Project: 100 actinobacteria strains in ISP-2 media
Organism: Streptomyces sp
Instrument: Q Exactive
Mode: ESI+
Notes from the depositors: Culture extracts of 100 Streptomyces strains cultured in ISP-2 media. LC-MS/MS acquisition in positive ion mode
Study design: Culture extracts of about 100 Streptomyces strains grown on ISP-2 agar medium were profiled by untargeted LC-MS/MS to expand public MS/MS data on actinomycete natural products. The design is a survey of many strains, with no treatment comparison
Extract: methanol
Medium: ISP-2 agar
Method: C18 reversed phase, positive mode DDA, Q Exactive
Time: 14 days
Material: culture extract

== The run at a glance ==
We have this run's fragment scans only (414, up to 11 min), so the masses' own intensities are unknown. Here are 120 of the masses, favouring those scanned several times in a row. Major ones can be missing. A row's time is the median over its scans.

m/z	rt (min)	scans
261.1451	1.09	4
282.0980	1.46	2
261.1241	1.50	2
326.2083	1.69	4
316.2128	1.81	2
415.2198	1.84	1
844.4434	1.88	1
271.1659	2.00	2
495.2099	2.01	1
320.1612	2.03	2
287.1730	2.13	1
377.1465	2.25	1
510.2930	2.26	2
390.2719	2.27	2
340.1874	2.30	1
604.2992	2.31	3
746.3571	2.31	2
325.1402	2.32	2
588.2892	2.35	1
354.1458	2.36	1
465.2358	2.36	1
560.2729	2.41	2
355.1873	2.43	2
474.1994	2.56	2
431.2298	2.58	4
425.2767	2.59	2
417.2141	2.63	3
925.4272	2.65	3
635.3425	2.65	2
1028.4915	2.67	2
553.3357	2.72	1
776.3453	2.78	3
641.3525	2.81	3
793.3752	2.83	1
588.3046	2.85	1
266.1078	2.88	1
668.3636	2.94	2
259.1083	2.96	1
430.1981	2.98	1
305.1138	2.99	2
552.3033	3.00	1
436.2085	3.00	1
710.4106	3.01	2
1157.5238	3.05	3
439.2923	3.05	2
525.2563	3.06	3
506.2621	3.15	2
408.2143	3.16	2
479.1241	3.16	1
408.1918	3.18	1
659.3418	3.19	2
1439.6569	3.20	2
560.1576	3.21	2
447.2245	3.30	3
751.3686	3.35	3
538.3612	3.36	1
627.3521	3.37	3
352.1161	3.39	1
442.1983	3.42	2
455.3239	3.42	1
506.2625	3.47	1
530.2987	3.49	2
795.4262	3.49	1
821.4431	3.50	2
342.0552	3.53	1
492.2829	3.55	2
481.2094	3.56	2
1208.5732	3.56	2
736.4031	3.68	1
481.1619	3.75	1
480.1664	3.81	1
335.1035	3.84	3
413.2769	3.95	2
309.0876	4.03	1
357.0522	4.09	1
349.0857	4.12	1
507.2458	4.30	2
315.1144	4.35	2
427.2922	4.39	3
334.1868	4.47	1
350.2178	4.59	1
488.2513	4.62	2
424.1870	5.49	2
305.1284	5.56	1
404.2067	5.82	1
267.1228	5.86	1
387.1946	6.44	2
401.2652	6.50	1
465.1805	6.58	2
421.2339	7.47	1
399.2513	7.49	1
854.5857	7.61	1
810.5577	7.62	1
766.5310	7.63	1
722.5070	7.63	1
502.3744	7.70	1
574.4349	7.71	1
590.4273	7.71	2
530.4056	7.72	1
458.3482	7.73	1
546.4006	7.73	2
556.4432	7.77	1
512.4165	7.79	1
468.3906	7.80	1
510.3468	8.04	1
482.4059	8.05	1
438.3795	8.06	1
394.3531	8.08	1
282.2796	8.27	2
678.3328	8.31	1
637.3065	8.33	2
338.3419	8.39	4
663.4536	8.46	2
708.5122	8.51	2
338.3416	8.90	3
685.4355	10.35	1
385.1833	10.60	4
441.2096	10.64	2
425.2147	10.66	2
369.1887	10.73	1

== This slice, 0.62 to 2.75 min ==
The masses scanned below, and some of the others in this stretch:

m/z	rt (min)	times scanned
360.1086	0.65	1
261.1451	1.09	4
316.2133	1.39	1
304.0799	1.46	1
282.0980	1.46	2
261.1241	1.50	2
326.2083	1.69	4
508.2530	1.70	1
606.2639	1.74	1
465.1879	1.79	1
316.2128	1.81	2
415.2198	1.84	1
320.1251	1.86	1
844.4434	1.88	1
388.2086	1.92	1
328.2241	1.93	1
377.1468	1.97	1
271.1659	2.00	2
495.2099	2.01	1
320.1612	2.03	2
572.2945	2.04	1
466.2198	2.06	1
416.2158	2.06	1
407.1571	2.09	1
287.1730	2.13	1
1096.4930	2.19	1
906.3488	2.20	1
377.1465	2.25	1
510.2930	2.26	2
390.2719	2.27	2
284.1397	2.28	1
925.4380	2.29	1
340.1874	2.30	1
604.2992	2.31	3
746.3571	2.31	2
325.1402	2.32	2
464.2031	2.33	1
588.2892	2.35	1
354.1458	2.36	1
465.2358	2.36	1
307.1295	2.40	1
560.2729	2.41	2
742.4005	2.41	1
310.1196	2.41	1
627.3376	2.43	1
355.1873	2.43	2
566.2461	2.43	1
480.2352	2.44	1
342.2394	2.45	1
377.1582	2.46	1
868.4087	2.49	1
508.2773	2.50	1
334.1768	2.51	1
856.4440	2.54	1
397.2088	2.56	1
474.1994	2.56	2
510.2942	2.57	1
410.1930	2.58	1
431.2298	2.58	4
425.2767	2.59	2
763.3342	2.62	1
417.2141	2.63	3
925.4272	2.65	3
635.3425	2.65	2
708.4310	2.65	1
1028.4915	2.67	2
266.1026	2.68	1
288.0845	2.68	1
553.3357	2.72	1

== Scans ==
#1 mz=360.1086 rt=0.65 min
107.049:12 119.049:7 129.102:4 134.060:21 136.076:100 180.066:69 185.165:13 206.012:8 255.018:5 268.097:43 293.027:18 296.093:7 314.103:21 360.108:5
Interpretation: Precursor loses CH2O2 to 314.103. Small ions: 136.076 C8H10NO+, 107.049 C7H7O+. Formula: undetermined. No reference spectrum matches.

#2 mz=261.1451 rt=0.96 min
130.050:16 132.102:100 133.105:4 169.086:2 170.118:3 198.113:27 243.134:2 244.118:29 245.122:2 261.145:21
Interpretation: Tentatively gamma-Glutamylleucine, CC(C)CC(NC(=O)CCC(N)C(=O)O)C(=O)O or a related isomer (C11H20N2O5, [M+H]+). Likely class: Carboxylic acids and derivatives.
Peak formulas, by exact mass:
m/z 130.050 C5H8NO3+
m/z 132.102 C6H14NO2+
m/z 198.113 C10H16NO3+ (CH5NO2 lost)
m/z 244.118 C11H18NO5+ (NH3 lost)
m/z 261.145 precursor

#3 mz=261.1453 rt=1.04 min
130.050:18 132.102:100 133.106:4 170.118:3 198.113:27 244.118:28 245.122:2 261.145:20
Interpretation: Tentatively gamma-Glutamylleucine, CC(C)CC(NC(=O)CCC(N)C(=O)O)C(=O)O or a related isomer (C11H20N2O5, [M+H]+). Likely class: Carboxylic acids and derivatives.
Peak formulas, by exact mass:
m/z 130.050 C5H8NO3+
m/z 132.102 C6H14NO2+
m/z 198.113 C10H16NO3+ (CH5NO2 lost)
m/z 244.118 C11H18NO5+ (NH3 lost)
m/z 261.145 precursor

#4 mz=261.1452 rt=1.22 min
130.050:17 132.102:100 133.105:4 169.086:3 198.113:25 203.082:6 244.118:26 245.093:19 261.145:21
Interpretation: Tentatively gamma-Glutamylleucine, CC(C)CC(NC(=O)CCC(N)C(=O)O)C(=O)O or a related isomer (C11H20N2O5, [M+H]+).
Peak formulas, by exact mass:
m/z 130.050 C5H8NO3+
m/z 132.102 C6H14NO2+
m/z 198.113 C10H16NO3+ (CH5NO2 lost)
m/z 244.118 C11H18NO5+ (NH3 lost)
m/z 261.145 precursor

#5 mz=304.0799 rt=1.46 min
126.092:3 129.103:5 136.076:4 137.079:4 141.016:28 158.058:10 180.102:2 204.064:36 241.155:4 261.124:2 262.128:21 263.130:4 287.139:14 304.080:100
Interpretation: Tentative composition C13H15NNaO6+.
Peak formulas, by exact mass:
m/z 126.092 C7H12NO+
m/z 136.076 C8H10NO+
m/z 141.016 C4H6NaO4+
m/z 158.058 C8H9NNaO+
m/z 180.102 C10H14NO2+
m/z 204.064 C9H11NNaO3+
m/z 304.080 precursor

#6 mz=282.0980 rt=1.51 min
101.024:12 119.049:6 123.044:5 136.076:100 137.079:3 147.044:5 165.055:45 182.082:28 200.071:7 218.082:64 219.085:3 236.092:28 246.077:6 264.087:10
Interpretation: [M+H]+ of C13H15NO6, probably O=C(O)CCC(=O)NC(Cc1ccc(O)cc1)C(=O)O.
Peak formulas, by exact mass:
m/z 101.024 C4H5O3+ (*C(=O)CCC(=O)O)
m/z 119.049 C8H7O+
m/z 123.044 C7H7O2+
m/z 136.076 C8H10NO+ tyrosine immonium
m/z 147.044 C9H7O2+
m/z 165.055 C9H9O3+ (*C(Cc1ccc(O)cc1)C(=O)O)
m/z 182.082 C9H12NO3+ (*NC(Cc1ccc(O)cc1)C(=O)O)
m/z 200.071 C12H10NO2+
m/z 218.082 C12H12NO3+ (CH2O2 + H2O lost)
m/z 236.092 C12H14NO4+ (CH2O2 lost)
m/z 246.077 C13H12NO4+ (2 H2O lost)
m/z 264.087 C13H14NO5+ (H2O lost)
Candidates for C13H15NO6 [M+H]+, with the chance of each:
O=C(O)CCC(=O)NC(Cc1ccc(O)cc1)C(=O)O 74%
none of these 26%

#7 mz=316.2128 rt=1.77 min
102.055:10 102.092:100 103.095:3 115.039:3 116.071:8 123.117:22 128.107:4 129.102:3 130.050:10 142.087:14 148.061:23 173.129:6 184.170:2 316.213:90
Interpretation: Tentative composition C16H30NO5+.
Peak formulas, by exact mass:
m/z 102.055 C4H8NO2+
m/z 102.092 C5H12NO+
m/z 116.071 C5H10NO2+
m/z 123.117 C9H15+
m/z 128.107 C7H14NO+
m/z 130.050 C5H8NO3+
m/z 142.087 C7H12NO2+
m/z 148.061 C5H10NO4+
m/z 316.213 precursor
Candidates for C16H29NO5 [M+H]+, with the chance of each:
CC1(C)CC(OC(=O)CCCC(=O)O)CC(C)(C)N1CCO (in silico) 12%
none of these 88%

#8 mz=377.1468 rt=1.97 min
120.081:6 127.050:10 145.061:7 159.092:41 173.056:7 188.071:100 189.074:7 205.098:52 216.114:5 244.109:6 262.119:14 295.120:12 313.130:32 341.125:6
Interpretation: Likely NC(CC(=O)O)C(=O)NCC(=O)NC(Cc1c[nH]c2ccccc12)C(=O)O or a close isomer (C17H20N4O6, [M+H]+).
Peak formulas, by exact mass:
m/z 120.081 C8H10N+
m/z 127.050 C5H7N2O2+
m/z 145.061 C5H9N2O3+
m/z 159.092 C10H11N2+
m/z 173.056 C6H9N2O4+
m/z 188.071 C11H10NO2+
m/z 205.098 C11H13N2O2+
m/z 216.114 C12H14N3O+
m/z 244.109 C13H14N3O2+
m/z 262.119 C13H16N3O3+
m/z 295.120 C16H15N4O2+
m/z 313.130 C16H17N4O3+ (CH2O2 + H2O lost)
m/z 341.125 C17H17N4O4+ (2 H2O lost)

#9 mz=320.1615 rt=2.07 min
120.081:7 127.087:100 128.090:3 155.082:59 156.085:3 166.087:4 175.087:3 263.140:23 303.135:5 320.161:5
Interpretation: Likely Gly-Pro-Phe, NCC(=O)N1CCCC1C(=O)NC(Cc1ccccc1)C(=O)O or a close isomer (C16H21N3O4, [M+H]+).
Peak formulas, by exact mass:
m/z 120.081 C8H10N+
m/z 127.087 C6H11N2O+
m/z 155.082 C7H11N2O2+
m/z 166.087 C9H12NO2+
m/z 263.140 C14H19N2O3+ (C2H3NO lost)
m/z 303.135 C16H19N2O4+ (NH3 lost)
m/z 320.161 precursor

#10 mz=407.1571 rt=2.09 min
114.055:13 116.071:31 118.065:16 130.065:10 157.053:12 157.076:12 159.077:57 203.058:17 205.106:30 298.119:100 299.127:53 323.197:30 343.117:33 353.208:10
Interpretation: Small ions: 157.076 C10H9N2+, 130.065 C9H8N+, 118.065 C8H8N+, 116.071 C5H10NO2+, 114.055 C5H8NO2+. Formula: undetermined. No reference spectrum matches.

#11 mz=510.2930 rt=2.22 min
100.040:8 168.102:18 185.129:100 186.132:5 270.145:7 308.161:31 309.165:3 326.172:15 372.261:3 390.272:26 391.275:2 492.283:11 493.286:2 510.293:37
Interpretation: Precursor loses H2O to 492.283. Small ions: 100.040 C4H6NO2+. Ranked ion formulas (unconfirmed): C27H41N3NaO5+, score 0.12. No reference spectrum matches.

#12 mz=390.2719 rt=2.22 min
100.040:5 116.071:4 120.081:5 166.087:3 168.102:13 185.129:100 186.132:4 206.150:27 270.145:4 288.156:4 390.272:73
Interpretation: Small ions: 120.081 C8H10N+. Formula: undetermined. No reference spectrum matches.

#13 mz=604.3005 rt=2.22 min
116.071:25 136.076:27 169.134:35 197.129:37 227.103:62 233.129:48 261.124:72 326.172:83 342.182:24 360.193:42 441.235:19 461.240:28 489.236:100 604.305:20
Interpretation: Likely beta-casochemotide-1, CC(C)C(NC(=O)C1CCCN1C(=O)C(N)Cc1ccc(O)cc1)C(=O)NC(CCC(=O)O)C(=O)N1CCCC1C(=O)O or a close isomer (C29H41N5O9, [M+H]+).
Peak formulas, by exact mass:
m/z 116.071 C5H10NO2+
m/z 136.076 C8H10NO+
m/z 169.134 C9H17N2O+
m/z 197.129 C10H17N2O2+
m/z 227.103 C10H15N2O4+
m/z 233.129 C13H17N2O2+
m/z 261.124 C14H17N2O3+
m/z 326.172 C15H24N3O5+
m/z 342.182 C19H24N3O3+
m/z 360.193 C19H26N3O4+
m/z 441.235 C20H33N4O7+
m/z 461.240 C23H33N4O6+
m/z 489.236 C24H33N4O7+
m/z 604.305 precursor

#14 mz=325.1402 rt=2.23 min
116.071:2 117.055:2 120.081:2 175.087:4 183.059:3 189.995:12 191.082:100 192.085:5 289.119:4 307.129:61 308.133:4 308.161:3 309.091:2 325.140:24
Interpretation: [M+H]+ of C15H20N2O6; best candidate, uncertain: Quinoxalinedione + 2Methyl +, Cc1cc2[nH]c(=O)c(=O)n(CC(O)C(O)C(O)CO)c2cc1C.
Peak formulas, by exact mass:
m/z 191.082 C10H11N2O2+
m/z 289.119 C15H17N2O4+ (2 H2O lost)
m/z 307.129 C15H19N2O5+ (H2O lost)
m/z 325.140 precursor
Candidates for C15H20N2O6 [M+H]+, with the chance of each:
Quinoxalinedione + 2Methyl +, Cc1cc2[nH]c(=O)c(=O)n(CC(O)C(O)C(O)CO)c2cc1C 57%
CC1NC(=O)c2ccccc2N(CC(O)C(O)C(O)CO)C1=O 4%
Cc1cc2[nH]c(=O)c(=O)[nH]c2c(CC(O)C(O)C(O)CO)c1C 4%
none of these 35%

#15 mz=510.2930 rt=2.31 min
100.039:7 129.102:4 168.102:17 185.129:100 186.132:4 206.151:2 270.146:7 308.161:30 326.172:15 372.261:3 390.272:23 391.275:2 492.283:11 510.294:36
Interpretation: Precursor loses H2O to 492.283. Small ions: 100.039 C4H6NO2+. Ranked ion formulas (unconfirmed): C27H41N3NaO5+, score 0.11. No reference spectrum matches.

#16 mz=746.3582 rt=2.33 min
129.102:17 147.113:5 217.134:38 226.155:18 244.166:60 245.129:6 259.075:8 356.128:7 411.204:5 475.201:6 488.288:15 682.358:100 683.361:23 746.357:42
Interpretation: Likely formula C35H51N7O9S ([M+H]+, ion C35H52N7O9S+).

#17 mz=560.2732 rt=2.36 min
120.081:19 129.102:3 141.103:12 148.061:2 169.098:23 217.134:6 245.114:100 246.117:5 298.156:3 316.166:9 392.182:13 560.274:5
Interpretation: Likely CC(N)C(=O)N1CCCC1C(=O)NC(Cc1ccccc1)C(=O)N1CCCC1C(=O)NC(CCC(=O)O)C(=O)O or a close isomer (C27H37N5O8, [M+H]+).
Peak formulas, by exact mass:
m/z 120.081 C8H10N+
m/z 141.103 C7H13N2O+
m/z 169.098 C8H13N2O2+
m/z 217.134 C13H17N2O+
m/z 245.114 C10H17N2O5+
m/z 316.166 C17H22N3O3+
m/z 392.182 C19H26N3O6+
m/z 560.274 precursor

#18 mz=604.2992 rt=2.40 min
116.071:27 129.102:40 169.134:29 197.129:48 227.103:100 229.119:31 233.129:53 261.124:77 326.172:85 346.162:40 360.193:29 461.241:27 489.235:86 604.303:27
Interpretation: Tentatively beta-casochemotide-1, CC(C)C(NC(=O)C1CCCN1C(=O)C(N)Cc1ccc(O)cc1)C(=O)NC(CCC(=O)O)C(=O)N1CCCC1C(=O)O or a related isomer (C29H41N5O9, [M+H]+).
Peak formulas, by exact mass:
m/z 116.071 C5H10NO2+
m/z 129.102 C6H13N2O+
m/z 169.134 C9H17N2O+
m/z 197.129 C10H17N2O2+
m/z 227.103 C10H15N2O4+
m/z 229.119 C10H17N2O4+
m/z 233.129 C13H17N2O2+
m/z 261.124 C14H17N2O3+
m/z 326.172 C15H24N3O5+
m/z 346.162 C14H24N3O7+
m/z 360.193 C19H26N3O4+
m/z 489.235 C24H33N4O7+
m/z 604.303 precursor
Candidates for C29H41N5O9 [M+H]+, with the chance of each:
beta-casochemotide-1, CC(C)C(NC(=O)C1CCCN1C(=O)C(N)Cc1ccc(O)cc1)C(=O)NC(CCC(=O)O)C(=O)N1CCCC1C(=O)O 34%
none of these 66%

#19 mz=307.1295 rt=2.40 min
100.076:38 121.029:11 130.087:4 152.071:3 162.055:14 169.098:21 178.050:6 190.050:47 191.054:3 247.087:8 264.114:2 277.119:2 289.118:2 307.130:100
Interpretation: Tentative composition C15H19N2O5+.
Peak formulas, by exact mass:
m/z 100.076 C5H10NO+
m/z 121.029 C7H5O2+
m/z 130.087 C6H12NO2+
m/z 152.071 C8H10NO2+
m/z 162.055 C9H8NO2+
m/z 169.098 C8H13N2O2+
m/z 178.050 C9H8NO3+
m/z 190.050 C10H8NO3+
m/z 277.119 C14H17N2O4+ (CH2O lost)
m/z 289.118 C15H17N2O4+ (H2O lost)
m/z 307.130 precursor

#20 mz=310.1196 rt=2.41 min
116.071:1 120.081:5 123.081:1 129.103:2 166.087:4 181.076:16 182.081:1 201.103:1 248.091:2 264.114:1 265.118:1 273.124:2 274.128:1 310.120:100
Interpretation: Tentative composition C17H16N3O3+.
Peak formulas, by exact mass:
m/z 116.071 C5H10NO2+
m/z 120.081 C8H10N+
m/z 123.081 C8H11O+
m/z 166.087 C9H12NO2+
m/z 181.076 C12H9N2+
m/z 201.103 C12H13N2O+
m/z 264.114 C16H14N3O+ (CH2O2 lost)
m/z 310.120 precursor

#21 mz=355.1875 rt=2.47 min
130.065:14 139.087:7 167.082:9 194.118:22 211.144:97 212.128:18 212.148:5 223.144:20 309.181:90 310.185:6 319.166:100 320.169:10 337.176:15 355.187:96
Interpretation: Tentatively CC(C)CC1C(=O)N2CCCC2C2(O)OC(C(=O)O)(C(C)C)C(=O)N12 or a related isomer (C17H26N2O6, [M+H]+).
Peak formulas, by exact mass:
m/z 130.065 C9H8N+
m/z 139.087 C7H11N2O+
m/z 167.082 C8H11N2O2+
m/z 194.118 C11H16NO2+
m/z 211.144 C11H19N2O2+
m/z 212.128 C11H18NO3+
m/z 223.144 C12H19N2O2+
m/z 309.181 C16H25N2O4+ (CH2O2 lost)
m/z 319.166 C17H23N2O4+ (2 H2O lost)
m/z 337.176 C17H25N2O5+ (H2O lost)
m/z 355.187 precursor
Candidates for C17H26N2O6 [M+H]+, with the chance of each:
CC(C)CC1C(=O)N2CCCC2C2(O)OC(C(=O)O)(C(C)C)C(=O)N12 27%
none of these 73%

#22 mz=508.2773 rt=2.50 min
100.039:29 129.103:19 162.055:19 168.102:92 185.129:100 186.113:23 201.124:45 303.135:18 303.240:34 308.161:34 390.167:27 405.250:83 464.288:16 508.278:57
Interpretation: Precursor loses CO2 to 464.288. Small ions: 129.103 C6H13N2O+, 100.039 C4H6NO2+. Ranked ion formulas (unconfirmed): C24H38N5O7+, score 0.22. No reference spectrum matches.

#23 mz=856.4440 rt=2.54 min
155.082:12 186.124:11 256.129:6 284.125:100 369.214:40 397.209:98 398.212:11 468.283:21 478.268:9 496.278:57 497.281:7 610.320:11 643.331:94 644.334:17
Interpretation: Likely formula C37H61N9O14 ([M+H]+, ion C37H62N9O14+).
Peak formulas, by exact mass:
m/z 155.082 C7H11N2O2+
m/z 186.124 C8H16N3O2+
Candidates for C37H61N9O14 [M+H]+, with the chance of each:
CCC(C)C(NC(=O)C(CCC(=O)O)NC(=O)CNC(=O)C1CCCN1C(=O)C(NC(=O)C(N)CC(N)=O)C(C)C)C(=O)NC(C(=O)NC(CCC(=O)O)C(=O)O)C(C)C (in silico) 7%
CC(C)CC(NC(=O)C(CCC(=O)O)NC(=O)CNC(=O)C1CCCN1C(=O)C(NC(=O)C(N)CC(N)=O)C(C)C)C(=O)NC(C(=O)NC(CCC(=O)O)C(=O)O)C(C)C (in silico) 4%
none of these 89%

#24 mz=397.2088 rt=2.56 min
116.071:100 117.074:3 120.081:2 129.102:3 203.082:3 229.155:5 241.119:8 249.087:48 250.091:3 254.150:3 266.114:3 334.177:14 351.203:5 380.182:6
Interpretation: Likely formula C18H28N4O6 ([M+H]+, ion C18H29N4O6+).
Peak formulas, by exact mass:
m/z 116.071 C5H10NO2+
m/z 229.155 C11H21N2O3+
m/z 241.119 C11H17N2O4+
m/z 249.087 C12H13N2O4+
m/z 334.177 C17H24N3O4+ (CH5NO2 lost)
m/z 351.203 C17H27N4O4+ (CH2O2 lost)
m/z 380.182 C18H26N3O6+ (NH3 lost)

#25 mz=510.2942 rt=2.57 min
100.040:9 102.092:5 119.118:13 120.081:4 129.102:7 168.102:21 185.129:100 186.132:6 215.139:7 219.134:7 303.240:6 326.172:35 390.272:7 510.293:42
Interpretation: Small ions: 129.102 C6H13N2O+, 119.118 C5H15N2O+, 100.040 C4H6NO2+. Ranked ion formulas (unconfirmed): C27H41N3NaO5+, score 0.09. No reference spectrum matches.

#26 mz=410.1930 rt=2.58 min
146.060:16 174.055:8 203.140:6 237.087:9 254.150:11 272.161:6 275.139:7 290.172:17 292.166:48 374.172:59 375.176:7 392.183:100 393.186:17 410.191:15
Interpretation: Likely formula C19H27N3O7 ([M+H]+, ion C19H28N3O7+).
Peak formulas, by exact mass:
m/z 146.060 C9H8NO+
m/z 174.055 C10H8NO2+
m/z 203.140 C9H19N2O3+
m/z 237.087 C11H13N2O4+
m/z 254.150 C12H20N3O3+
m/z 272.161 C12H22N3O4+
m/z 275.139 C15H19N2O3+
m/z 290.172 C12H24N3O5+
m/z 292.166 C15H22N3O3+
m/z 374.172 C19H24N3O5+ (2 H2O lost)
m/z 392.183 C19H26N3O6+ (H2O lost)
m/z 410.191 precursor

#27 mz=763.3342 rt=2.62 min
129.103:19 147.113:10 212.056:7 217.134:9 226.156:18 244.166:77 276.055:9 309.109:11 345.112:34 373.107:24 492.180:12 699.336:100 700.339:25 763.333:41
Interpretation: Tentative composition C35H51N6O11S+.
Peak formulas, by exact mass:
m/z 129.103 C6H13N2O+
m/z 147.113 C6H15N2O2+
m/z 217.134 C13H17N2O+
m/z 226.156 C11H20N3O2+
m/z 244.166 C11H22N3O3+
m/z 492.180 C23H30N3O7S+
m/z 763.333 precursor

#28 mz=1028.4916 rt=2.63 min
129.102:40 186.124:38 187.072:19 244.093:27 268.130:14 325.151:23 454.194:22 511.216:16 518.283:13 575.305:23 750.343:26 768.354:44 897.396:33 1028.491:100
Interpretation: Small ions: 129.102 C6H13N2O+. Formula: undetermined. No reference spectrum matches.

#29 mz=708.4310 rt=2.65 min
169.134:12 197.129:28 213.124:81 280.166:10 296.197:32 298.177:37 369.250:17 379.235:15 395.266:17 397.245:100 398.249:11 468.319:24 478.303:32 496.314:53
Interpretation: Likely CC(C)C(NC(=O)C(NC(=O)C1CCCN1C(=O)C(N)C(C)O)C(C)C)C(=O)NC(C(=O)N1CCCC1C(=O)N1CCCC1C(=O)O)C(C)C or a close isomer (C34H57N7O9, [M+H]+).
Peak formulas, by exact mass:
m/z 169.134 C9H17N2O+
m/z 197.129 C10H17N2O2+
m/z 213.124 C10H17N2O3+
m/z 280.166 C14H22N3O3+
m/z 296.197 C15H26N3O3+
m/z 369.250 C18H33N4O4+
m/z 395.266 C20H35N4O4+
m/z 496.314 C24H42N5O6+

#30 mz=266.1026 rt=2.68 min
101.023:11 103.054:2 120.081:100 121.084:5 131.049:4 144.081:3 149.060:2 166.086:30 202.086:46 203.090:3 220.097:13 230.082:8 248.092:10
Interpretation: [M+H]+ of C13H15NO5, probably N-succinyl-phenylalanine, O=C(O)CCC(=O)NC(Cc1ccccc1)C(=O)O. Likely class: Carboxylic acids and derivatives.
Peak formulas, by exact mass:
m/z 101.023 C4H5O3+ (*C(=O)CCC(=O)O)
m/z 120.081 C8H10N+ phenylalanine immonium
m/z 166.086 C9H12NO2+ (*NC(Cc1ccccc1)C(=O)O)
m/z 202.086 C12H12NO2+ (CH2O2 + H2O lost)
m/z 220.097 C12H14NO3+ (CH2O2 lost)
m/z 230.082 C13H12NO3+ (2 H2O lost)
m/z 248.092 C13H14NO4+ (H2O lost)
Candidates for C13H15NO5 [M+H]+, with the chance of each:
N-succinyl-phenylalanine, O=C(O)CCC(=O)NC(Cc1ccccc1)C(=O)O 74%
none of these 26%

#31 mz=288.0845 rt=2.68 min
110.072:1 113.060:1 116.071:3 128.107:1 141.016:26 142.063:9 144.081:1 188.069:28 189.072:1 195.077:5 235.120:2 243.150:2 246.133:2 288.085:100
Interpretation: Comes out with scan 30, and the two masses fit one molecule, C13H15NO5, as [M+H]+ there and [M+Na]+ here. [M+Na]+ of C13H15NO5, probably N-succinyl-phenylalanine, O=C(O)CCC(=O)NC(Cc1ccccc1)C(=O)O.
Peak formulas, by exact mass:
m/z 116.071 C5H10NO2+
m/z 141.016 C4H6NaO4+
m/z 142.063 C8H9NNa+
m/z 188.069 C9H11NNaO2+
m/z 288.085 precursor
Candidates for C13H15NO5 [M+Na]+, with the chance of each:
N-succinyl-phenylalanine, O=C(O)CCC(=O)NC(Cc1ccccc1)C(=O)O 74%
none of these 26%

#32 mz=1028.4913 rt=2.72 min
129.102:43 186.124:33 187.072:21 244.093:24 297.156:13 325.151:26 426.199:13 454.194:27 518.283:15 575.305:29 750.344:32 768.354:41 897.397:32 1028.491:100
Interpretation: Small ions: 129.102 C6H13N2O+. Formula: undetermined. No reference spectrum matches.

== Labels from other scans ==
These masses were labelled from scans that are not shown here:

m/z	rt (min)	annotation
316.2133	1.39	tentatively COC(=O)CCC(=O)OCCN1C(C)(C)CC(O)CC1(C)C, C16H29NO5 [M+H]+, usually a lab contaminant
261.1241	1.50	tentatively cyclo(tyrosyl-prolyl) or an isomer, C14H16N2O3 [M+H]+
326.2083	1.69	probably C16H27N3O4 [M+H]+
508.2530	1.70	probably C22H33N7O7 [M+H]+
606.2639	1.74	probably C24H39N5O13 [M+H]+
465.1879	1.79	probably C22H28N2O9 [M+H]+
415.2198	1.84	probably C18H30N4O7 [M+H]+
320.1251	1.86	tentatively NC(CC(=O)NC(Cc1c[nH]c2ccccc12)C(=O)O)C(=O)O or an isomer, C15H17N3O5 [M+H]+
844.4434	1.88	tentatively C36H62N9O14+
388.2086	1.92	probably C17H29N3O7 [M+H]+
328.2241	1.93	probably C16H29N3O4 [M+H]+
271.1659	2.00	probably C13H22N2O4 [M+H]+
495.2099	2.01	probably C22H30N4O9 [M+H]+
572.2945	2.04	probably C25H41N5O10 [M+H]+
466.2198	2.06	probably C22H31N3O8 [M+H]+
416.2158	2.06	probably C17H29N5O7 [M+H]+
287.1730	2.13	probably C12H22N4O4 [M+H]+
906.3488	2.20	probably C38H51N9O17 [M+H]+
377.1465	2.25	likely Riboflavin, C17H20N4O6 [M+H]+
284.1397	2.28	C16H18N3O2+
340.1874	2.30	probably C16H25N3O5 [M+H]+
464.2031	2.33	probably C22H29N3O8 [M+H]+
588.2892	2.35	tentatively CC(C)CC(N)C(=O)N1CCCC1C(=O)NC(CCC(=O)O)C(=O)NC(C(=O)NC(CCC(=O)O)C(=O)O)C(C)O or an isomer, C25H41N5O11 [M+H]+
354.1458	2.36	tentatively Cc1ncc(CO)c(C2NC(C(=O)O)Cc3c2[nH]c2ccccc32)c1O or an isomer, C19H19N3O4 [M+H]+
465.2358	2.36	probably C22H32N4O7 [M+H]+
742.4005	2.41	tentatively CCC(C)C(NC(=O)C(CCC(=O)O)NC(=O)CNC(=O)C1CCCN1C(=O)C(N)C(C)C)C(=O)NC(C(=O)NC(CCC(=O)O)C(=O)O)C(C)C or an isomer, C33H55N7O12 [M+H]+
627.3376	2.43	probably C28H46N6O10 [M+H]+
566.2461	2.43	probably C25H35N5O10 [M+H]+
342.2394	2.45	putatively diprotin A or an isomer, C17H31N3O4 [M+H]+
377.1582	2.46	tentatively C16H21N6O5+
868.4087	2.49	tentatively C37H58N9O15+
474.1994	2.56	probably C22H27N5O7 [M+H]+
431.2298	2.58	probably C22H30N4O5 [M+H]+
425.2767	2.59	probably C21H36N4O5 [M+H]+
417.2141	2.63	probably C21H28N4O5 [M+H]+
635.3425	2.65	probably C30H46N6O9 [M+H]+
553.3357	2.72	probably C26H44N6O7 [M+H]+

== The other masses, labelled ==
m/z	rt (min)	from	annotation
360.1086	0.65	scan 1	unassigned
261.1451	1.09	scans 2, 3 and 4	tentatively gamma-Glutamylleucine or an isomer, C11H20N2O5 [M+H]+
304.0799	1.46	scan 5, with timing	probably [M+Na]+ of the molecule that gives 282.0980 (likely O=C(O)CCC(=O)NC(Cc1ccc(O)cc1)C(=O)O)
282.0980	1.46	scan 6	likely O=C(O)CCC(=O)NC(Cc1ccc(O)cc1)C(=O)O, C13H15NO6 [M+H]+
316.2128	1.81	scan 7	tentatively C16H30NO5+
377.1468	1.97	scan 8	likely NC(CC(=O)O)C(=O)NCC(=O)NC(Cc1c[nH]c2ccccc12)C(=O)O or an isomer, C17H20N4O6 [M+H]+
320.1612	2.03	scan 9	likely Gly-Pro-Phe or an isomer, C16H21N3O4 [M+H]+
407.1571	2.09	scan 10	unassigned
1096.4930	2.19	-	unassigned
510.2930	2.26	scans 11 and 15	unassigned
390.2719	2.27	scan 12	unassigned
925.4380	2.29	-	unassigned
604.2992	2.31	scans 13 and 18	likely beta-casochemotide-1 or an isomer, C29H41N5O9 [M+H]+
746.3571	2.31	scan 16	probably C35H51N7O9S [M+H]+
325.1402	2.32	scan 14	tentatively Quinoxalinedione + 2Methyl +, C15H20N2O6 [M+H]+
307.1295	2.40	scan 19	tentatively C15H19N2O5+
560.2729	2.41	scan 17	likely CC(N)C(=O)N1CCCC1C(=O)NC(Cc1ccccc1)C(=O)N1CCCC1C(=O)NC(CCC(=O)O)C(=O)O or an isomer, C27H37N5O8 [M+H]+
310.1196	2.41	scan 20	tentatively C17H16N3O3+
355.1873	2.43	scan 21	tentatively CC(C)CC1C(=O)N2CCCC2C2(O)OC(C(=O)O)(C(C)C)C(=O)N12 or an isomer, C17H26N2O6 [M+H]+
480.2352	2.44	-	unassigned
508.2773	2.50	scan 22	unassigned
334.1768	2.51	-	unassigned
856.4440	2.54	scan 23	probably C37H61N9O14 [M+H]+
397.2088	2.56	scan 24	probably C18H28N4O6 [M+H]+
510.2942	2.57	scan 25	unassigned
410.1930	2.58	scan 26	probably C19H27N3O7 [M+H]+
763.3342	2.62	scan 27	tentatively C35H51N6O11S+
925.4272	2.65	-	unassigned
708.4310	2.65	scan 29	likely CC(C)C(NC(=O)C(NC(=O)C1CCCN1C(=O)C(N)C(C)O)C(C)C)C(=O)NC(C(=O)N1CCCC1C(=O)N1CCCC1C(=O)O)C(C)C or an isomer, C34H57N7O9 [M+H]+
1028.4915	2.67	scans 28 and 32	unassigned
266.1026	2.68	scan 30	likely N-succinyl-phenylalanine, C13H15NO5 [M+H]+
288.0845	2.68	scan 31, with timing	probably [M+Na]+ of the molecule that gives 266.1026 (likely N-succinyl-phenylalanine)

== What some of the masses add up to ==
- At 1.46 min, 2 masses probably come from one molecule, likely O=C(O)CCC(=O)NC(Cc1ccc(O)cc1)C(=O)O (C13H15NO6): 282.0980 [M+H]+ and 304.0799 [M+Na]+.
- At 2.68 min, 2 masses probably come from one molecule, likely N-succinyl-phenylalanine (C13H15NO5): 266.1026 [M+H]+ and 288.0845 [M+Na]+.